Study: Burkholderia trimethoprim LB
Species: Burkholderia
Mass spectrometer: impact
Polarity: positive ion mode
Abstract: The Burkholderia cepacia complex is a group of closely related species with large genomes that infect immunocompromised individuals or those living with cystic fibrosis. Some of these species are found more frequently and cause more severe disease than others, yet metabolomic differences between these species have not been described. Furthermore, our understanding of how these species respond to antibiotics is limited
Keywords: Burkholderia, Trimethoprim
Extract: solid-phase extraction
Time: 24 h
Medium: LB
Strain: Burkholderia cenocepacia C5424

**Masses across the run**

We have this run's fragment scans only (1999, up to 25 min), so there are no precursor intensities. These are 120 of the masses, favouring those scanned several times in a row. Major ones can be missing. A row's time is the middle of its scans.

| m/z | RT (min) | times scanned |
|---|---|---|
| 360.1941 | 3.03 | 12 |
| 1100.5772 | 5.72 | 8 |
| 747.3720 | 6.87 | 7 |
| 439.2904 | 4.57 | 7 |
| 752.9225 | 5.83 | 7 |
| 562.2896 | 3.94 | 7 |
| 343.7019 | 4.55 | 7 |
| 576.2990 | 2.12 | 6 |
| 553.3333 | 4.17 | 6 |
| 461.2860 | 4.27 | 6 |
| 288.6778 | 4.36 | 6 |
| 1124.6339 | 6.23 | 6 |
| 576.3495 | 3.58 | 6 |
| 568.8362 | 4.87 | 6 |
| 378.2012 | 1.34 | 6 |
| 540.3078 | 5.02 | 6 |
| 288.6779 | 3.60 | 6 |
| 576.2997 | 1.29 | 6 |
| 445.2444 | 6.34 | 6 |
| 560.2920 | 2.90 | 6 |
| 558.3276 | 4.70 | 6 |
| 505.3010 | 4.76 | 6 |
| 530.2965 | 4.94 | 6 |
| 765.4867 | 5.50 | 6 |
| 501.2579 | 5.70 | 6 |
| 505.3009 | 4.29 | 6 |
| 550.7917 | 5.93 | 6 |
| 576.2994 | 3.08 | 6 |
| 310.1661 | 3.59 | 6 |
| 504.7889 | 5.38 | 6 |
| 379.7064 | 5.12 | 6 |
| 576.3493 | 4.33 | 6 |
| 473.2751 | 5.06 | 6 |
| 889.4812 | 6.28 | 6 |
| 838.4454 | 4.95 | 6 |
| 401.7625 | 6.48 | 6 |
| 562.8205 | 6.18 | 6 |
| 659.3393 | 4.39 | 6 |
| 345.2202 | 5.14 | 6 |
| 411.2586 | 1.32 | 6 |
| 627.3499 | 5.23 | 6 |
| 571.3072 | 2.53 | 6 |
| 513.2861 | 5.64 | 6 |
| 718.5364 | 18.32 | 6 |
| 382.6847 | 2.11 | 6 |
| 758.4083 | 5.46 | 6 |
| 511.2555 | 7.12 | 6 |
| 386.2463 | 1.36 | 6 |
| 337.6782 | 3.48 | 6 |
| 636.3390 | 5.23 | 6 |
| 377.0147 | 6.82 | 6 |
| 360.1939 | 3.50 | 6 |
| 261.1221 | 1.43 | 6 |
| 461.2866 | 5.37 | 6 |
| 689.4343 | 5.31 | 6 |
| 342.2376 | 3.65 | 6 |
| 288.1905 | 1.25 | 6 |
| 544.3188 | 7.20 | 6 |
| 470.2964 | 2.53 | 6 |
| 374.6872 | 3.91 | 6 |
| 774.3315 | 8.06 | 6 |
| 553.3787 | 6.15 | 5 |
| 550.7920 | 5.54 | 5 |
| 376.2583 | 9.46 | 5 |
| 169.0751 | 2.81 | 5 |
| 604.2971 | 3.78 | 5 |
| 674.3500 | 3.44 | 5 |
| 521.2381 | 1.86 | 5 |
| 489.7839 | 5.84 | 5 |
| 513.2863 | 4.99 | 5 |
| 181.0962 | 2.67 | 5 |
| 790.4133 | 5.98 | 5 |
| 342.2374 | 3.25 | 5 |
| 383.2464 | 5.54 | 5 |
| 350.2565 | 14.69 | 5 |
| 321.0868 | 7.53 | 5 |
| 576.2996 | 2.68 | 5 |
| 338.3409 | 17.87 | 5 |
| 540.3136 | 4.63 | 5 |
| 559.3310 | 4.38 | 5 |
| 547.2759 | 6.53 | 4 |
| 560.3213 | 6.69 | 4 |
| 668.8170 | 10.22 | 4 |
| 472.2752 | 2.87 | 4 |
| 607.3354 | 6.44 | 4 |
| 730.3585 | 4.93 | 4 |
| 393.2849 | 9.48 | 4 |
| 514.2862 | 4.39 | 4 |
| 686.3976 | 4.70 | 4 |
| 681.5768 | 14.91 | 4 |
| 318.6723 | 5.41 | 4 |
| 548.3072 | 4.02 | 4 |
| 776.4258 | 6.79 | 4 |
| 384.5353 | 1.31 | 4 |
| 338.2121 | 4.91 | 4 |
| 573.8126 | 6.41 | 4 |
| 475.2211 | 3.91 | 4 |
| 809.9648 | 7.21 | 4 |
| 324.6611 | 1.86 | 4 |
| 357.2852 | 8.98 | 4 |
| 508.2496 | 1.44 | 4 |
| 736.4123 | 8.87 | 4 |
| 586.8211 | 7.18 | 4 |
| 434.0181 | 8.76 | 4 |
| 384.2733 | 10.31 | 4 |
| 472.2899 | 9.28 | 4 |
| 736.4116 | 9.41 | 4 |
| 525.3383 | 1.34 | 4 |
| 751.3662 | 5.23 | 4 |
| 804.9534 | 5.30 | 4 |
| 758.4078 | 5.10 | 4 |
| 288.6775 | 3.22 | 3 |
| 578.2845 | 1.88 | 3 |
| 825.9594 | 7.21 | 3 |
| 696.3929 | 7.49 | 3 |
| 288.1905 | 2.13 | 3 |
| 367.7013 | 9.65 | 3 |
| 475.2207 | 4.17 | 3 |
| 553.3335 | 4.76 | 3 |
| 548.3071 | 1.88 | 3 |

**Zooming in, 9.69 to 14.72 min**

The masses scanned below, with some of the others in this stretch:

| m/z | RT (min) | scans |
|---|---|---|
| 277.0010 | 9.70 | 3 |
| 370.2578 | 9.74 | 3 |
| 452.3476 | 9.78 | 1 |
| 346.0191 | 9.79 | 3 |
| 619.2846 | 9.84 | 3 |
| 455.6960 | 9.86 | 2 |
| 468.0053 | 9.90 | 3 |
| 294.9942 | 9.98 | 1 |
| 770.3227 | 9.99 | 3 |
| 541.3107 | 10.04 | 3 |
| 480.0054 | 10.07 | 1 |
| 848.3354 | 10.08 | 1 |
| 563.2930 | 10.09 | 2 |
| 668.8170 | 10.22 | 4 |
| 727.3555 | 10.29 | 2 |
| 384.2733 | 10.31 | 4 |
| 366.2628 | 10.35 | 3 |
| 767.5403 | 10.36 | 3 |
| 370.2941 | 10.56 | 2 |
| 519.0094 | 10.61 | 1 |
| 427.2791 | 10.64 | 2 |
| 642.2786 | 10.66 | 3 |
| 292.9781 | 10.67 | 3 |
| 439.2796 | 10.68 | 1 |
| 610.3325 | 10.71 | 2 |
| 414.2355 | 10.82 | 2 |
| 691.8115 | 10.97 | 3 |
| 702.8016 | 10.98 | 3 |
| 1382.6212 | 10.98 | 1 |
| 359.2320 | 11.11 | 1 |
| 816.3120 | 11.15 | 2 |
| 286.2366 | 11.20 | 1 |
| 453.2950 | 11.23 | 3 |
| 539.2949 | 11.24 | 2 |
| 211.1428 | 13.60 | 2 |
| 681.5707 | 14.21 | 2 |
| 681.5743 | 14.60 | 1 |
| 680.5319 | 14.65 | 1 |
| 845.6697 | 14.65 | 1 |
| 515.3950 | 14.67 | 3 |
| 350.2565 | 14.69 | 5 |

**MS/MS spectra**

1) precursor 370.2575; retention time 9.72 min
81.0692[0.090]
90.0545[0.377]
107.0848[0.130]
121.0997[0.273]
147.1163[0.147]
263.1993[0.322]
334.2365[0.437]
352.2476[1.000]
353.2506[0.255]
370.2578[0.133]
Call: Composition C20H36NO5+; not identified further.
Annotated peaks: m/z 370.2578 precursor; m/z 352.2476 C20H34NO4+ (H2O lost); m/z 334.2365 C20H32NO3+ (2 H2O lost); m/z 263.1993 C17H27O2+; m/z 147.1163 C11H15+; m/z 121.0997 C9H13+; m/z 107.0848 C8H11+; m/z 90.0545 C3H8NO2+; m/z 81.0692 C6H9+

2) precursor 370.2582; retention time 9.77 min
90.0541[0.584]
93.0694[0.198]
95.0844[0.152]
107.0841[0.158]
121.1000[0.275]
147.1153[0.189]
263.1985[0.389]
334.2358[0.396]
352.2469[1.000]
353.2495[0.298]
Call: Composition C20H36NO5+; not identified further.
Annotated peaks: m/z 352.2469 C20H34NO4+ (H2O lost); m/z 334.2358 C20H32NO3+ (2 H2O lost); m/z 263.1985 C17H27O2+; m/z 147.1153 C11H15+; m/z 121.1000 C9H13+; m/z 107.0841 C8H11+; m/z 95.0844 C7H11+; m/z 93.0694 C7H9+; m/z 90.0541 C3H8NO2+

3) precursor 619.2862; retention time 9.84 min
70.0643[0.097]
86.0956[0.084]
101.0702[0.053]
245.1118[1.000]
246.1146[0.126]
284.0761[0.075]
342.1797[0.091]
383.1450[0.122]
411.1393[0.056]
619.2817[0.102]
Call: Low-mass fragments fit 101.0702 C4H9N2O+, 86.0956 C5H12N+, 70.0643 C4H8N+. No confident formula. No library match.

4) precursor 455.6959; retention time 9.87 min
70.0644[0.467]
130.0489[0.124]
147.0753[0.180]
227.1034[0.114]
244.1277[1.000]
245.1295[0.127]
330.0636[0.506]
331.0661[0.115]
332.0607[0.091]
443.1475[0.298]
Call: Low-mass fragments fit 130.0489 C5H8NO3+, 70.0644 C4H8N+. Often a marker: 70.0644 (proline immonium); isomers are possible. No confident formula. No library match.

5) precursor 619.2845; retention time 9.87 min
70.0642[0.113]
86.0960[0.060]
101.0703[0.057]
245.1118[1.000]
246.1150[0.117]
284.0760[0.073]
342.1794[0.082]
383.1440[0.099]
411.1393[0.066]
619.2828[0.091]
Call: Ion formula probably C29H43N6O7S+. The call may need more than this one scan.
Possible structures for C29H42N6O7S [M+H]+ (probability): CSCCC(N)C(=O)NC(Cc1ccccc1)C(=O)N1CCCC1C(=O)N1CCCC1C(=O)NC(CCC(N)=O)C(=O)O (in silico) 10%; other 90%
Annotated peaks: m/z 619.2828 precursor; m/z 101.0703 C4H9N2O+; m/z 86.0960 C5H12N+; m/z 70.0642 C4H8N+

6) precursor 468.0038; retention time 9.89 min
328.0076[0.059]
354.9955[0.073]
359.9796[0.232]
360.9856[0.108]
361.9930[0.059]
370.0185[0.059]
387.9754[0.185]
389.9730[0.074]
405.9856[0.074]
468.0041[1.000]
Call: Candidate ion formulas, none certain: C18H14NO10S2+ 0.62. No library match.

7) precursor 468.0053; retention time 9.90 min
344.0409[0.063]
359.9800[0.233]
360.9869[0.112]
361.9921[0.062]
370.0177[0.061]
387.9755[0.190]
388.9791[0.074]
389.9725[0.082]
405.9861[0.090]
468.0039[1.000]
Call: No confident formula. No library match.

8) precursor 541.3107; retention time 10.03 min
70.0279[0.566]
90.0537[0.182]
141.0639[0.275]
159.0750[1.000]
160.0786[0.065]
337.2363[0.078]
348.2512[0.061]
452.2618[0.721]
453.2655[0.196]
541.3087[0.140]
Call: Ion formula probably C27H45N2O9+.
Annotated peaks: m/z 541.3087 precursor; m/z 452.2618 C24H38NO7+ (C3H7NO2 lost); m/z 348.2512 C21H34NO3+; m/z 337.2363 C20H33O4+; m/z 159.0750 C6H11N2O3+; m/z 141.0639 C6H9N2O2+; m/z 90.0537 C3H8NO2+; m/z 70.0279 C3H4NO+

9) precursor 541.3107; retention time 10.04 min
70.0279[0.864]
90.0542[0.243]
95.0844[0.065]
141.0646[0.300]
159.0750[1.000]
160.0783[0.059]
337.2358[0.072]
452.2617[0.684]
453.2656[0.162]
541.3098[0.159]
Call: Ion formula probably C27H45N2O9+.
Annotated peaks: m/z 541.3098 precursor; m/z 452.2617 C24H38NO7+ (C3H7NO2 lost); m/z 337.2358 C20H33O4+; m/z 159.0750 C6H11N2O3+; m/z 141.0646 C6H9N2O2+; m/z 95.0844 C7H11+; m/z 90.0542 C3H8NO2+; m/z 70.0279 C3H4NO+

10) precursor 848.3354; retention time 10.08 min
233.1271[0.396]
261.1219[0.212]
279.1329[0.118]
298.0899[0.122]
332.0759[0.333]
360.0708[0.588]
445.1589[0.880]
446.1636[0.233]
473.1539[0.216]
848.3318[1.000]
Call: No confident formula. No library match.

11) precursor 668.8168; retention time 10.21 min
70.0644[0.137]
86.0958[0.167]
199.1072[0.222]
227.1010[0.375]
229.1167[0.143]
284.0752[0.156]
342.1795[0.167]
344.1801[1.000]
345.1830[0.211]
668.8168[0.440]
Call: Low-mass fragments fit 86.0958 C5H12N+, 70.0644 C4H8N+. Often a marker: 86.0958 (leucine or isoleucine immonium); isomers are possible. No confident formula. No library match.

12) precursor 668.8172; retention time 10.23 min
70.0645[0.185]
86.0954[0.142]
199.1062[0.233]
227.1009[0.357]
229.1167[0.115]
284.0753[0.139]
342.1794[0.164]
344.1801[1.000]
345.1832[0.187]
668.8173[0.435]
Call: Low-mass fragments fit 86.0954 C5H12N+, 70.0645 C4H8N+. Often a marker: 70.0645 (proline immonium); isomers are possible. No confident formula. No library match.

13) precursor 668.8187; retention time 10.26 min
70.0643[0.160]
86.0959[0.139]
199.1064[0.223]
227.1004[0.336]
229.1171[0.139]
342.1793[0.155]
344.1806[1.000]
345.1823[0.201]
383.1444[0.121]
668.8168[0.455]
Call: Low-mass fragments fit 86.0959 C5H12N+, 70.0643 C4H8N+. Often a marker: 70.0643 (proline immonium); isomers are possible. No confident formula. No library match.

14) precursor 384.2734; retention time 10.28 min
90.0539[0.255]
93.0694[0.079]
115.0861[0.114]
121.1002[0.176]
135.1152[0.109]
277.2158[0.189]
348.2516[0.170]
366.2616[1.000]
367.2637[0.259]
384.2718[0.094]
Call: Composition C21H38NO5+; not identified further.
Annotated peaks: m/z 384.2718 precursor; m/z 366.2616 C21H36NO4+ (H2O lost); m/z 348.2516 C21H34NO3+ (2 H2O lost); m/z 277.2158 C18H29O2+; m/z 135.1152 C10H15+; m/z 121.1002 C9H13+; m/z 93.0694 C7H9+; m/z 90.0539 C3H8NO2+

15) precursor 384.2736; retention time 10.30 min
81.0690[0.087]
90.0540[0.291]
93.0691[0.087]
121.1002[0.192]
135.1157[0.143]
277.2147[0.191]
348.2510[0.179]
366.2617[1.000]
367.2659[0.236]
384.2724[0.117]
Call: Composition C21H38NO5+; not identified further.
Annotated peaks: m/z 384.2724 precursor; m/z 366.2617 C21H36NO4+ (H2O lost); m/z 348.2510 C21H34NO3+ (2 H2O lost); m/z 277.2147 C18H29O2+; m/z 135.1157 C10H15+; m/z 121.1002 C9H13+; m/z 93.0691 C7H9+; m/z 90.0540 C3H8NO2+; m/z 81.0690 C6H9+

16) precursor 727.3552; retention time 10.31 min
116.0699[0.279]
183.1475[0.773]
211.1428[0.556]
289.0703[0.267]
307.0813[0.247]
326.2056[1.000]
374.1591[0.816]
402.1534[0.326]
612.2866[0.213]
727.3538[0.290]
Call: Low-mass fragments fit 116.0699 C5H10NO2+. No confident formula. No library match.

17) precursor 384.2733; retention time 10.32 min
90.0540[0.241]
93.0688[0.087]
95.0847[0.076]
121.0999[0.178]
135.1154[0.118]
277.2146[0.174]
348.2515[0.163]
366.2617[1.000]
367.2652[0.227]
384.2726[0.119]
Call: Composition C21H38NO5+; not identified further.
Annotated peaks: m/z 384.2726 precursor; m/z 366.2617 C21H36NO4+ (H2O lost); m/z 348.2515 C21H34NO3+ (2 H2O lost); m/z 277.2146 C18H29O2+; m/z 135.1154 C10H15+; m/z 121.0999 C9H13+; m/z 95.0847 C7H11+; m/z 93.0688 C7H9+; m/z 90.0540 C3H8NO2+

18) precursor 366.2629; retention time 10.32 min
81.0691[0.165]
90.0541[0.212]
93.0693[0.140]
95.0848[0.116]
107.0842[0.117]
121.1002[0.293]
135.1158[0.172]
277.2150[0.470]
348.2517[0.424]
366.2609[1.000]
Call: Composition C21H36NO4+; not identified further.
Annotated peaks: m/z 366.2609 precursor; m/z 348.2517 C21H34NO3+ (H2O lost); m/z 277.2150 C18H29O2+ (C3H7NO2 lost); m/z 135.1158 C10H15+; m/z 121.1002 C9H13+; m/z 107.0842 C8H11+; m/z 95.0848 C7H11+; m/z 93.0693 C7H9+; m/z 90.0541 C3H8NO2+; m/z 81.0691 C6H9+

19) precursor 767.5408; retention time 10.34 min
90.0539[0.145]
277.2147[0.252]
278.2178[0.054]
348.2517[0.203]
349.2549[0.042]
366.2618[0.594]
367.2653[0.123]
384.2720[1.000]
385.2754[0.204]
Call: Ion formula probably C42H75N2O10+.
Annotated peaks: m/z 384.2720 C21H38NO5+; m/z 366.2618 C21H36NO4+; m/z 348.2517 C21H34NO3+; m/z 277.2147 C18H29O2+; m/z 90.0539 C3H8NO2+

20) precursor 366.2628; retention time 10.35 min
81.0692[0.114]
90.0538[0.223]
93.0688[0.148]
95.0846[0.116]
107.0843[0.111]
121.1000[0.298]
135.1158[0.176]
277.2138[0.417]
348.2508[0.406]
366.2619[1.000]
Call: Composition C21H36NO4+; not identified further.
Annotated peaks: m/z 366.2619 precursor; m/z 348.2508 C21H34NO3+ (H2O lost); m/z 277.2138 C18H29O2+ (C3H7NO2 lost); m/z 135.1158 C10H15+; m/z 121.1000 C9H13+; m/z 107.0843 C8H11+; m/z 95.0846 C7H11+; m/z 93.0688 C7H9+; m/z 90.0538 C3H8NO2+; m/z 81.0692 C6H9+

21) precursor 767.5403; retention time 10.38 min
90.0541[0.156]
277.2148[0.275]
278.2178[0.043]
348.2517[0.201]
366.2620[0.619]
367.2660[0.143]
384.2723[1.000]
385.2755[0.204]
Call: Ion formula probably C42H75N2O10+.
Annotated peaks: m/z 384.2723 C21H38NO5+; m/z 366.2620 C21H36NO4+; m/z 348.2517 C21H34NO3+; m/z 277.2148 C18H29O2+; m/z 90.0541 C3H8NO2+

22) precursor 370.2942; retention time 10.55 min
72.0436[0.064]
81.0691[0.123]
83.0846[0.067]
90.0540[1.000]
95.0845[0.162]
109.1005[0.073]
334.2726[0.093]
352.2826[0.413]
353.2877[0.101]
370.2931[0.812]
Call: Composition C21H40NO4+; not identified further.
Annotated peaks: m/z 370.2931 precursor; m/z 352.2826 C21H38NO3+ (H2O lost); m/z 334.2726 C21H36NO2+ (2 H2O lost); m/z 109.1005 C8H13+; m/z 95.0845 C7H11+; m/z 90.0540 C3H8NO2+; m/z 83.0846 C6H11+; m/z 81.0691 C6H9+; m/z 72.0436 C3H6NO+

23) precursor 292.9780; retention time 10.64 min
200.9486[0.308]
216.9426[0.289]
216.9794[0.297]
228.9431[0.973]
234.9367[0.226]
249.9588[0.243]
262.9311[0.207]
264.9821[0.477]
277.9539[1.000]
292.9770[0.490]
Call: Reads as inorganic or metal-containing ion.

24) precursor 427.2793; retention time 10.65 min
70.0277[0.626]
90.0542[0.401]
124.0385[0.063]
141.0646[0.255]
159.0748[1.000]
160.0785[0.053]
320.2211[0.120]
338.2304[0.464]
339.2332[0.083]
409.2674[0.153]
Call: Ion C22H39N2O6+, likely [M+H]+ of C22H38N2O6; structure open. Likely class: Carboxylic acids and derivatives.
Annotated peaks: m/z 409.2674 C22H37N2O5+ (H2O lost); m/z 338.2304 C19H32NO4+ (C3H7NO2 lost); m/z 320.2211 C19H30NO3+; m/z 159.0748 C6H11N2O3+; m/z 141.0646 C6H9N2O2+; m/z 124.0385 C6H6NO2+; m/z 90.0542 C3H8NO2+; m/z 70.0277 C3H4NO+

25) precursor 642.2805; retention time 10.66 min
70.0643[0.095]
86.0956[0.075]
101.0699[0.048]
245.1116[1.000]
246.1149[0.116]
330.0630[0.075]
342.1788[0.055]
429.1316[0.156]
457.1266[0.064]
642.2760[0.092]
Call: Low-mass fragments fit 86.0956 C5H12N+, 70.0643 C4H8N+. No confident formula. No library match.

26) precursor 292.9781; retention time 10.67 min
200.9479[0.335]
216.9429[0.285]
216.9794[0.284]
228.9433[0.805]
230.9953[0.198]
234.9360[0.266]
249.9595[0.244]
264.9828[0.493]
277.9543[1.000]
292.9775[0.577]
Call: Reads as inorganic or metal-containing ion.

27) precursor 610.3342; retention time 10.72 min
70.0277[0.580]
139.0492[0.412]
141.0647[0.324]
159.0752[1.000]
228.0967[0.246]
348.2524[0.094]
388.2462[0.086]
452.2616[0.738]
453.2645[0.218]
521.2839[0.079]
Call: Low-mass fragments fit 70.0277 C3H4NO+. No confident formula. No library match.

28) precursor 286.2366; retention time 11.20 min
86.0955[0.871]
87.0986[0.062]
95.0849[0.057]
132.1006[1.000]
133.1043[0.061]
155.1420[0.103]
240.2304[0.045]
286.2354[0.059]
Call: [M+H]+ of C16H31NO3; a weak lead is 2-(decanoylamino)hexanoic acid, CCCCCCCCCC(=O)NC(CCCC)C(=O)O or something close to it. Likely class: Carboxylic acids and derivatives.
Annotated peaks: m/z 286.2354 precursor; m/z 240.2304 C15H30NO+ (CH2O2 lost); m/z 155.1420 C10H19O+; m/z 132.1006 C6H14NO2+; m/z 95.0849 C7H11+; m/z 86.0955 C5H12N+

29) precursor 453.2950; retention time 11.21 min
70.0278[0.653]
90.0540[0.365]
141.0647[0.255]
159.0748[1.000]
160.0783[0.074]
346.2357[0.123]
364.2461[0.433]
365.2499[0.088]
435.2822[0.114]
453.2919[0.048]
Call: Composition C24H41N2O6+; not identified further. Likely class: Carboxylic acids and derivatives.
Annotated peaks: m/z 453.2919 precursor; m/z 435.2822 C24H39N2O5+ (H2O lost); m/z 364.2461 C21H34NO4+ (C3H7NO2 lost); m/z 346.2357 C21H32NO3+; m/z 159.0748 C6H11N2O3+; m/z 141.0647 C6H9N2O2+; m/z 90.0540 C3H8NO2+; m/z 70.0278 C3H4NO+

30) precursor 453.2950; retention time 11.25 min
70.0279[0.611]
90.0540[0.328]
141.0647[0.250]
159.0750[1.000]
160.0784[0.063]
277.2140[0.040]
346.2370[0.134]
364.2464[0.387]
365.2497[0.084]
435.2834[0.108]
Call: Composition C24H41N2O6+; not identified further. Likely class: Carboxylic acids and derivatives.
Annotated peaks: m/z 435.2834 C24H39N2O5+ (H2O lost); m/z 364.2464 C21H34NO4+ (C3H7NO2 lost); m/z 346.2370 C21H32NO3+; m/z 277.2140 C18H29O2+; m/z 159.0750 C6H11N2O3+; m/z 141.0647 C6H9N2O2+; m/z 90.0540 C3H8NO2+; m/z 70.0279 C3H4NO+

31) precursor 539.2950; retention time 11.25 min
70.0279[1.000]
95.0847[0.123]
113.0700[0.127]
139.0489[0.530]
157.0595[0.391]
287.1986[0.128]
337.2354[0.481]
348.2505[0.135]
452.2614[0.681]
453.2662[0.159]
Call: Ion formula probably C27H43N2O9+.
Annotated peaks: m/z 452.2614 C24H38NO7+ (C3H5NO2 lost); m/z 348.2505 C21H34NO3+; m/z 337.2354 C20H33O4+; m/z 287.1986 C19H27O2+; m/z 157.0595 C6H9N2O3+; m/z 139.0489 C6H7N2O2+; m/z 113.0700 C5H9N2O+; m/z 95.0847 C7H11+; m/z 70.0279 C3H4NO+

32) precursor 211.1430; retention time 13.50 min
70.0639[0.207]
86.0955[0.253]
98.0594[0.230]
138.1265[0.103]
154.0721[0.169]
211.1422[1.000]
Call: Formula C11H18N2O2, ion [M+H]+. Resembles Cyclo(proline-leucine) (CC(C)CC1NC(=O)C2CCCN2C1=O) but not peak for peak; possibly an isomer. Class: Carboxylic acids and derivatives.
Annotated peaks: m/z 211.1422 precursor; m/z 154.0721 C7H10N2O2+•; m/z 138.1265 C9H16N+ (C2H3NO2 lost); m/z 98.0594 C5H8NO+; m/z 86.0955 C5H12N+; m/z 70.0639 C4H8N+

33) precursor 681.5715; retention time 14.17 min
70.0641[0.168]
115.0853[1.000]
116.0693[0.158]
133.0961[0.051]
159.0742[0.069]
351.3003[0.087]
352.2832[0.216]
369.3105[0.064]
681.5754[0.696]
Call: [M+H]+ of C40H76N2O6; a weak lead is CCCCCCCCCCCCCC(CC(=O)NC(CCCN)C(=O)O)OC(=O)CC(O)CCCCCCCC1CC1CCCCCC or something close to it. Likely class: Carboxylic acids and derivatives.
Annotated peaks: m/z 681.5754 precursor; m/z 352.2832 C21H38NO3+; m/z 159.0742 C6H11N2O3+; m/z 133.0961 C5H13N2O2+; m/z 116.0693 C5H10NO2+; m/z 115.0853 C5H11N2O+; m/z 70.0641 C4H8N+

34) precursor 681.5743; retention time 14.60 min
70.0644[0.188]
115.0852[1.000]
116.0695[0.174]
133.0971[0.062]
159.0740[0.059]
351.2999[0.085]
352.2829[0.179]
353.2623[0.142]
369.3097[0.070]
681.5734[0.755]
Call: [M+H]+ of C40H76N2O6; a weak lead is CCCCCCCCCCCCCC(CC(=O)NC(CCCN)C(=O)O)OC(=O)CC(O)CCCCCCCC1CC1CCCCCC or something close to it. Likely class: Carboxylic acids and derivatives.
Annotated peaks: m/z 681.5734 precursor; m/z 369.3097 C21H41N2O3+; m/z 353.2623 C16H37N2O6+; m/z 352.2829 C21H38NO3+; m/z 133.0971 C5H13N2O2+; m/z 116.0695 C5H10NO2+; m/z 115.0852 C5H11N2O+; m/z 70.0644 C4H8N+

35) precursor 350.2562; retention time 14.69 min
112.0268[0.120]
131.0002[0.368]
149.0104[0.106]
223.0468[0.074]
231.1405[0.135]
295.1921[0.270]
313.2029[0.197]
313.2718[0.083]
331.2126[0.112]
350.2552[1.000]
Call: No confident formula. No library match.

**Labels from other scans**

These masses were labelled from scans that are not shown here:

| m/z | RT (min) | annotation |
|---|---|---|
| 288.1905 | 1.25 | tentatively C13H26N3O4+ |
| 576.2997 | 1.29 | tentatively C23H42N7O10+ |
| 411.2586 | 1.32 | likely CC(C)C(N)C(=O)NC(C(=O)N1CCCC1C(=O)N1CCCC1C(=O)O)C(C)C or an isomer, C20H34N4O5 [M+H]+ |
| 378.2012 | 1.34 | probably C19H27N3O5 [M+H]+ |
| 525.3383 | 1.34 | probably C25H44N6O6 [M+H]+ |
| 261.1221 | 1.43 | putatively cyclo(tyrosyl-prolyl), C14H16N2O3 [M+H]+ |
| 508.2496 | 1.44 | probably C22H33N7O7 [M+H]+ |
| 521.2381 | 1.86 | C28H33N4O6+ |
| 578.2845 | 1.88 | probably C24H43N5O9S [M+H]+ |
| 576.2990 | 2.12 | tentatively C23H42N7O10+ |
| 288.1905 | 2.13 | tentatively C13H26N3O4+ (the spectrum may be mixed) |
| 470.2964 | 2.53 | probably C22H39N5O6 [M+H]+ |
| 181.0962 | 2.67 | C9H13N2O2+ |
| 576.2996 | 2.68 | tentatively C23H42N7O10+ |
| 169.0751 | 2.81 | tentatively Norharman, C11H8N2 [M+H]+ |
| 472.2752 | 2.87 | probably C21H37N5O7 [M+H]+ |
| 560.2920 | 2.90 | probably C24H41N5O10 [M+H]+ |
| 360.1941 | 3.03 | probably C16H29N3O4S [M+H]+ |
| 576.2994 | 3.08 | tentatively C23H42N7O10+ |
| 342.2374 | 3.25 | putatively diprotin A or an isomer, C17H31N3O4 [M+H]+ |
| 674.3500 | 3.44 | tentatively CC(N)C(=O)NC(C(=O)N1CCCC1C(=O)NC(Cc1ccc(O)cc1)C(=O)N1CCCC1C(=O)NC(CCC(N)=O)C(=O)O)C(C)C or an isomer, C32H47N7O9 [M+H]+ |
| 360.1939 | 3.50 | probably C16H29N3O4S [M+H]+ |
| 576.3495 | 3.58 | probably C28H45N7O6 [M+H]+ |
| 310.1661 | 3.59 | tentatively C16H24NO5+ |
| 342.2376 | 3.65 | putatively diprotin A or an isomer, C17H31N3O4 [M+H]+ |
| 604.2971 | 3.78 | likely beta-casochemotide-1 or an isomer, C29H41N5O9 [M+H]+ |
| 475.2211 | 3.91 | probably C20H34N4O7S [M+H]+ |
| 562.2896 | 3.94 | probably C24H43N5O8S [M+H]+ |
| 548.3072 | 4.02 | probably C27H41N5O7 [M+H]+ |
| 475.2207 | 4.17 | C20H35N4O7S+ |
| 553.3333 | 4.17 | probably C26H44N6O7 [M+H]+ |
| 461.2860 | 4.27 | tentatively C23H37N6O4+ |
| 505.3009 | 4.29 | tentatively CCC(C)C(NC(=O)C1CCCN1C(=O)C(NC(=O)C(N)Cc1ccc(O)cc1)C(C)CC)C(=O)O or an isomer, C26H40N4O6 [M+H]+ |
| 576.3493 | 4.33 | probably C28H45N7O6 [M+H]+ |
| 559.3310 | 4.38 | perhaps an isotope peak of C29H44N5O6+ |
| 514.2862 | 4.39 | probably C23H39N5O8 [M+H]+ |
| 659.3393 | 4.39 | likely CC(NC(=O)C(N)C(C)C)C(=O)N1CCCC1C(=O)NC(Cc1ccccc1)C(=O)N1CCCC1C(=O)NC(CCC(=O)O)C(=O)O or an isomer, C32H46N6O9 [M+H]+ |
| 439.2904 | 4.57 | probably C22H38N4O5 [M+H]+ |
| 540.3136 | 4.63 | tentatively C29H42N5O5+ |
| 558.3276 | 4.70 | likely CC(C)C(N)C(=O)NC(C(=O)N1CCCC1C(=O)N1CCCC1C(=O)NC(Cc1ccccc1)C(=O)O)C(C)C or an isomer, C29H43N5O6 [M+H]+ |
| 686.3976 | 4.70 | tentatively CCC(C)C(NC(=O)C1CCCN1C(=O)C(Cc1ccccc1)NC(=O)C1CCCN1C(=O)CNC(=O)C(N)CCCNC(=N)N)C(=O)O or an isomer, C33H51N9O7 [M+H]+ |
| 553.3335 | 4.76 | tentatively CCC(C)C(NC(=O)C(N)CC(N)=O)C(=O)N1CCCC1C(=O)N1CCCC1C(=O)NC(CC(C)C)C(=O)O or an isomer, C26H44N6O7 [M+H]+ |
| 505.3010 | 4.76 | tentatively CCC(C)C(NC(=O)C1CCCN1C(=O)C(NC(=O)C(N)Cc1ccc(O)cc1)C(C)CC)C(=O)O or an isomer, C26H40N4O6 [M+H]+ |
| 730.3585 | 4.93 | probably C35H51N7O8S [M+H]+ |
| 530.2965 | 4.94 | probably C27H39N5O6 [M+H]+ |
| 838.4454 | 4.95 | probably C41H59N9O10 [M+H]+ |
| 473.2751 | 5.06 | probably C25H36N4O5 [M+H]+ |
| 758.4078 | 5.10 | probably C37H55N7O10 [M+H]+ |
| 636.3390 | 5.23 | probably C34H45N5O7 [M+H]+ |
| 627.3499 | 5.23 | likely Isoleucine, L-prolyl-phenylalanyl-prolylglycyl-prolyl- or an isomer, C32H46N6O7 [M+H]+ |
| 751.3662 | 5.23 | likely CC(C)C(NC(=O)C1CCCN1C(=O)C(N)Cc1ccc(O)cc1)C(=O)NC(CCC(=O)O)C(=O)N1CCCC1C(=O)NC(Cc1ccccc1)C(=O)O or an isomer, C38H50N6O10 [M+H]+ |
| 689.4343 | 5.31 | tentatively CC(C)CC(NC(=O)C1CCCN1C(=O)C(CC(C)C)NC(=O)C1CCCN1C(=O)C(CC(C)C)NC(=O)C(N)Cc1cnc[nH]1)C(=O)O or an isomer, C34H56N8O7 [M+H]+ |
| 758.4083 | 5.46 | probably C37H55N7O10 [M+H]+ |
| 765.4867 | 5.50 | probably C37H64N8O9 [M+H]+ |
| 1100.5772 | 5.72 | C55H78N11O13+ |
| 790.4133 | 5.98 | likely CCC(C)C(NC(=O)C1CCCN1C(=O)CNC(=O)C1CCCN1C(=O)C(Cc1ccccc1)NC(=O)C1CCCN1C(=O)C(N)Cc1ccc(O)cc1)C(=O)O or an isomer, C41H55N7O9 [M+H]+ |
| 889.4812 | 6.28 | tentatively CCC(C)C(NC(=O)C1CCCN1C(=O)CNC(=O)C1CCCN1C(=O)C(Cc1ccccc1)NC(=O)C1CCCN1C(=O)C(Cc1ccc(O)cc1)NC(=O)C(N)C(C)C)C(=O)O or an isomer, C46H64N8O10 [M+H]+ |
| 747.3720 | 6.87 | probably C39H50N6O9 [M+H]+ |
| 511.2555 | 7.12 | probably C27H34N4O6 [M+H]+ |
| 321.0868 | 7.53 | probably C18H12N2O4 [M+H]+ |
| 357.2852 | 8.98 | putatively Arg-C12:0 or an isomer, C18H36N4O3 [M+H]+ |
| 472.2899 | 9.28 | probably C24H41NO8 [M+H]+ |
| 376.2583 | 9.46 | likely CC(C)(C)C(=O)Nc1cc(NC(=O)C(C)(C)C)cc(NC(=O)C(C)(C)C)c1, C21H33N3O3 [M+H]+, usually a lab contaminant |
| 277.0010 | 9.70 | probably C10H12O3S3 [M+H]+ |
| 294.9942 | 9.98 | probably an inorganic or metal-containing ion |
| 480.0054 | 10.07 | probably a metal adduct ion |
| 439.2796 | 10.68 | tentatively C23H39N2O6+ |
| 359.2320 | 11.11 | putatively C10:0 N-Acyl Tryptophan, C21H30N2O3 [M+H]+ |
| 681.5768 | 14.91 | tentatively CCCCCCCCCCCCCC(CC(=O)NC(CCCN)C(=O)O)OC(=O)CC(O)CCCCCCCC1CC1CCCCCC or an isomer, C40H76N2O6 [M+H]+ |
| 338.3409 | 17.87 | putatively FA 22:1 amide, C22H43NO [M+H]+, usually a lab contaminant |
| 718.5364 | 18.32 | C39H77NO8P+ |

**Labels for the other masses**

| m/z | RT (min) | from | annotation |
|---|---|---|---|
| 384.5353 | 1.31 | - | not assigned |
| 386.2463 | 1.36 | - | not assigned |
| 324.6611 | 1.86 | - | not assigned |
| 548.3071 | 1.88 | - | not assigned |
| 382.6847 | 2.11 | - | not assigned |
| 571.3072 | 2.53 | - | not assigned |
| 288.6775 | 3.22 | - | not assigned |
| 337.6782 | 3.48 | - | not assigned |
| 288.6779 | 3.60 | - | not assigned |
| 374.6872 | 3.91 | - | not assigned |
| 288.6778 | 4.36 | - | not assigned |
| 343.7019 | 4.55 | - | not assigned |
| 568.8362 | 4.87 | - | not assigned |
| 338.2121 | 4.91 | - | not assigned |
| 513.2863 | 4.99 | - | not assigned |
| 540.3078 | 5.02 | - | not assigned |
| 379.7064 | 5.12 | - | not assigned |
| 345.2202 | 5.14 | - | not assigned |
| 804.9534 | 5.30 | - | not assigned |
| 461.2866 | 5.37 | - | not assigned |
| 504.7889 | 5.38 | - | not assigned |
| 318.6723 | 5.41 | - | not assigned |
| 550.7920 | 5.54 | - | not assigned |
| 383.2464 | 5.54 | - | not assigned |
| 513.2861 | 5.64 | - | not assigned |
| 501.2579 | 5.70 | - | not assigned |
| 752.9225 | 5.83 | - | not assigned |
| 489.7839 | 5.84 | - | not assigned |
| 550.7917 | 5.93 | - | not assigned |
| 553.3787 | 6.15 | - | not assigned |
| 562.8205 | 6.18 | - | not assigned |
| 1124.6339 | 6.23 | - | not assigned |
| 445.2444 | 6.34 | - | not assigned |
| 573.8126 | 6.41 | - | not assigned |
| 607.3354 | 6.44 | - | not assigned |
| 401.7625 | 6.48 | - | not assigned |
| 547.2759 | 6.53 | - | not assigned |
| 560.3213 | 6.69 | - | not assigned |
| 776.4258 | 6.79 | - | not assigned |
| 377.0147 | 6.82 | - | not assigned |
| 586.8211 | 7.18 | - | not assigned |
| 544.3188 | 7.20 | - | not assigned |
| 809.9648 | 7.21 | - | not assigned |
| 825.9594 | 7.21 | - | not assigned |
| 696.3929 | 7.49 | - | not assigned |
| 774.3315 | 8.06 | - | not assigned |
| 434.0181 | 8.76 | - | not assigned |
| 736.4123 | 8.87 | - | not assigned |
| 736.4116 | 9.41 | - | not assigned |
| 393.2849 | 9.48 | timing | probably [M+NH4]+ of the molecule that gives 376.2583 (C21H33N3O3), usually a lab contaminant |
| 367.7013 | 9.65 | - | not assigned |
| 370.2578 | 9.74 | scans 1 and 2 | C20H36NO5+ |
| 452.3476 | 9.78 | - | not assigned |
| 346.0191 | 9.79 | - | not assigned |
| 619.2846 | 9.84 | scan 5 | tentatively C29H43N6O7S+ |
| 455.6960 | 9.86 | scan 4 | not assigned |
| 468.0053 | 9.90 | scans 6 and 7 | not assigned |
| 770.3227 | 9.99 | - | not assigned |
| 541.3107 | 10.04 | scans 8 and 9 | tentatively C27H45N2O9+ |
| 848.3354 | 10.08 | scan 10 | not assigned |
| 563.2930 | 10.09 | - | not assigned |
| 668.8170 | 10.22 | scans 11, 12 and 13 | not assigned |
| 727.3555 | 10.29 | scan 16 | not assigned |
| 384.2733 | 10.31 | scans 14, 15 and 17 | C21H38NO5+ |
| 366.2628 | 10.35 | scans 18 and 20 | C21H36NO4+ |
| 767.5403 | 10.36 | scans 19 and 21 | tentatively C42H75N2O10+ |
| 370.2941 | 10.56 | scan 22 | C21H40NO4+ |
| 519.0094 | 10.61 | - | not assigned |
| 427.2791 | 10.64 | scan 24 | probably C22H38N2O6 [M+H]+ |
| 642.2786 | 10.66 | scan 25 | not assigned |
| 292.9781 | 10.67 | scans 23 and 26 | probably an inorganic or metal-containing ion |
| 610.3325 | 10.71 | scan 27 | not assigned |
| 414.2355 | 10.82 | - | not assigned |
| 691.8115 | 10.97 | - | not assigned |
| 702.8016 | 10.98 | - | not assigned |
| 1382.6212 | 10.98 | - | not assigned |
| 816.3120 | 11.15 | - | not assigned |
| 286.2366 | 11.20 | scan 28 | tentatively 2-(decanoylamino)hexanoic acid or an isomer, C16H31NO3 [M+H]+ |
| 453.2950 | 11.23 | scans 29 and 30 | C24H41N2O6+ |
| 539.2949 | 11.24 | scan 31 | tentatively C27H43N2O9+ |
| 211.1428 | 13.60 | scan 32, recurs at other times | tentatively Cyclo(proline-leucine) or an isomer, C11H18N2O2 [M+H]+ (perhaps background, or a peak's tail) |
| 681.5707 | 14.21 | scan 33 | tentatively CCCCCCCCCCCCCC(CC(=O)NC(CCCN)C(=O)O)OC(=O)CC(O)CCCCCCCC1CC1CCCCCC or an isomer, C40H76N2O6 [M+H]+ |
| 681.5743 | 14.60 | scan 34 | tentatively CCCCCCCCCCCCCC(CC(=O)NC(CCCN)C(=O)O)OC(=O)CC(O)CCCCCCCC1CC1CCCCCC or an isomer, C40H76N2O6 [M+H]+ |
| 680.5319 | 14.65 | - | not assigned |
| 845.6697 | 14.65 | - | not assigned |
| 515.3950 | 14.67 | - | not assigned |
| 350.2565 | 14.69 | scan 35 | not assigned |

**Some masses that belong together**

- At 9.46 min, 2 masses probably come from one molecule, likely CC(C)(C)C(=O)Nc1cc(NC(=O)C(C)(C)C)cc(NC(=O)C(C)(C)C)c1 (C21H33N3O3), usually a lab contaminant: 376.2583 [M+H]+ and 393.2849 [M+NH4]+.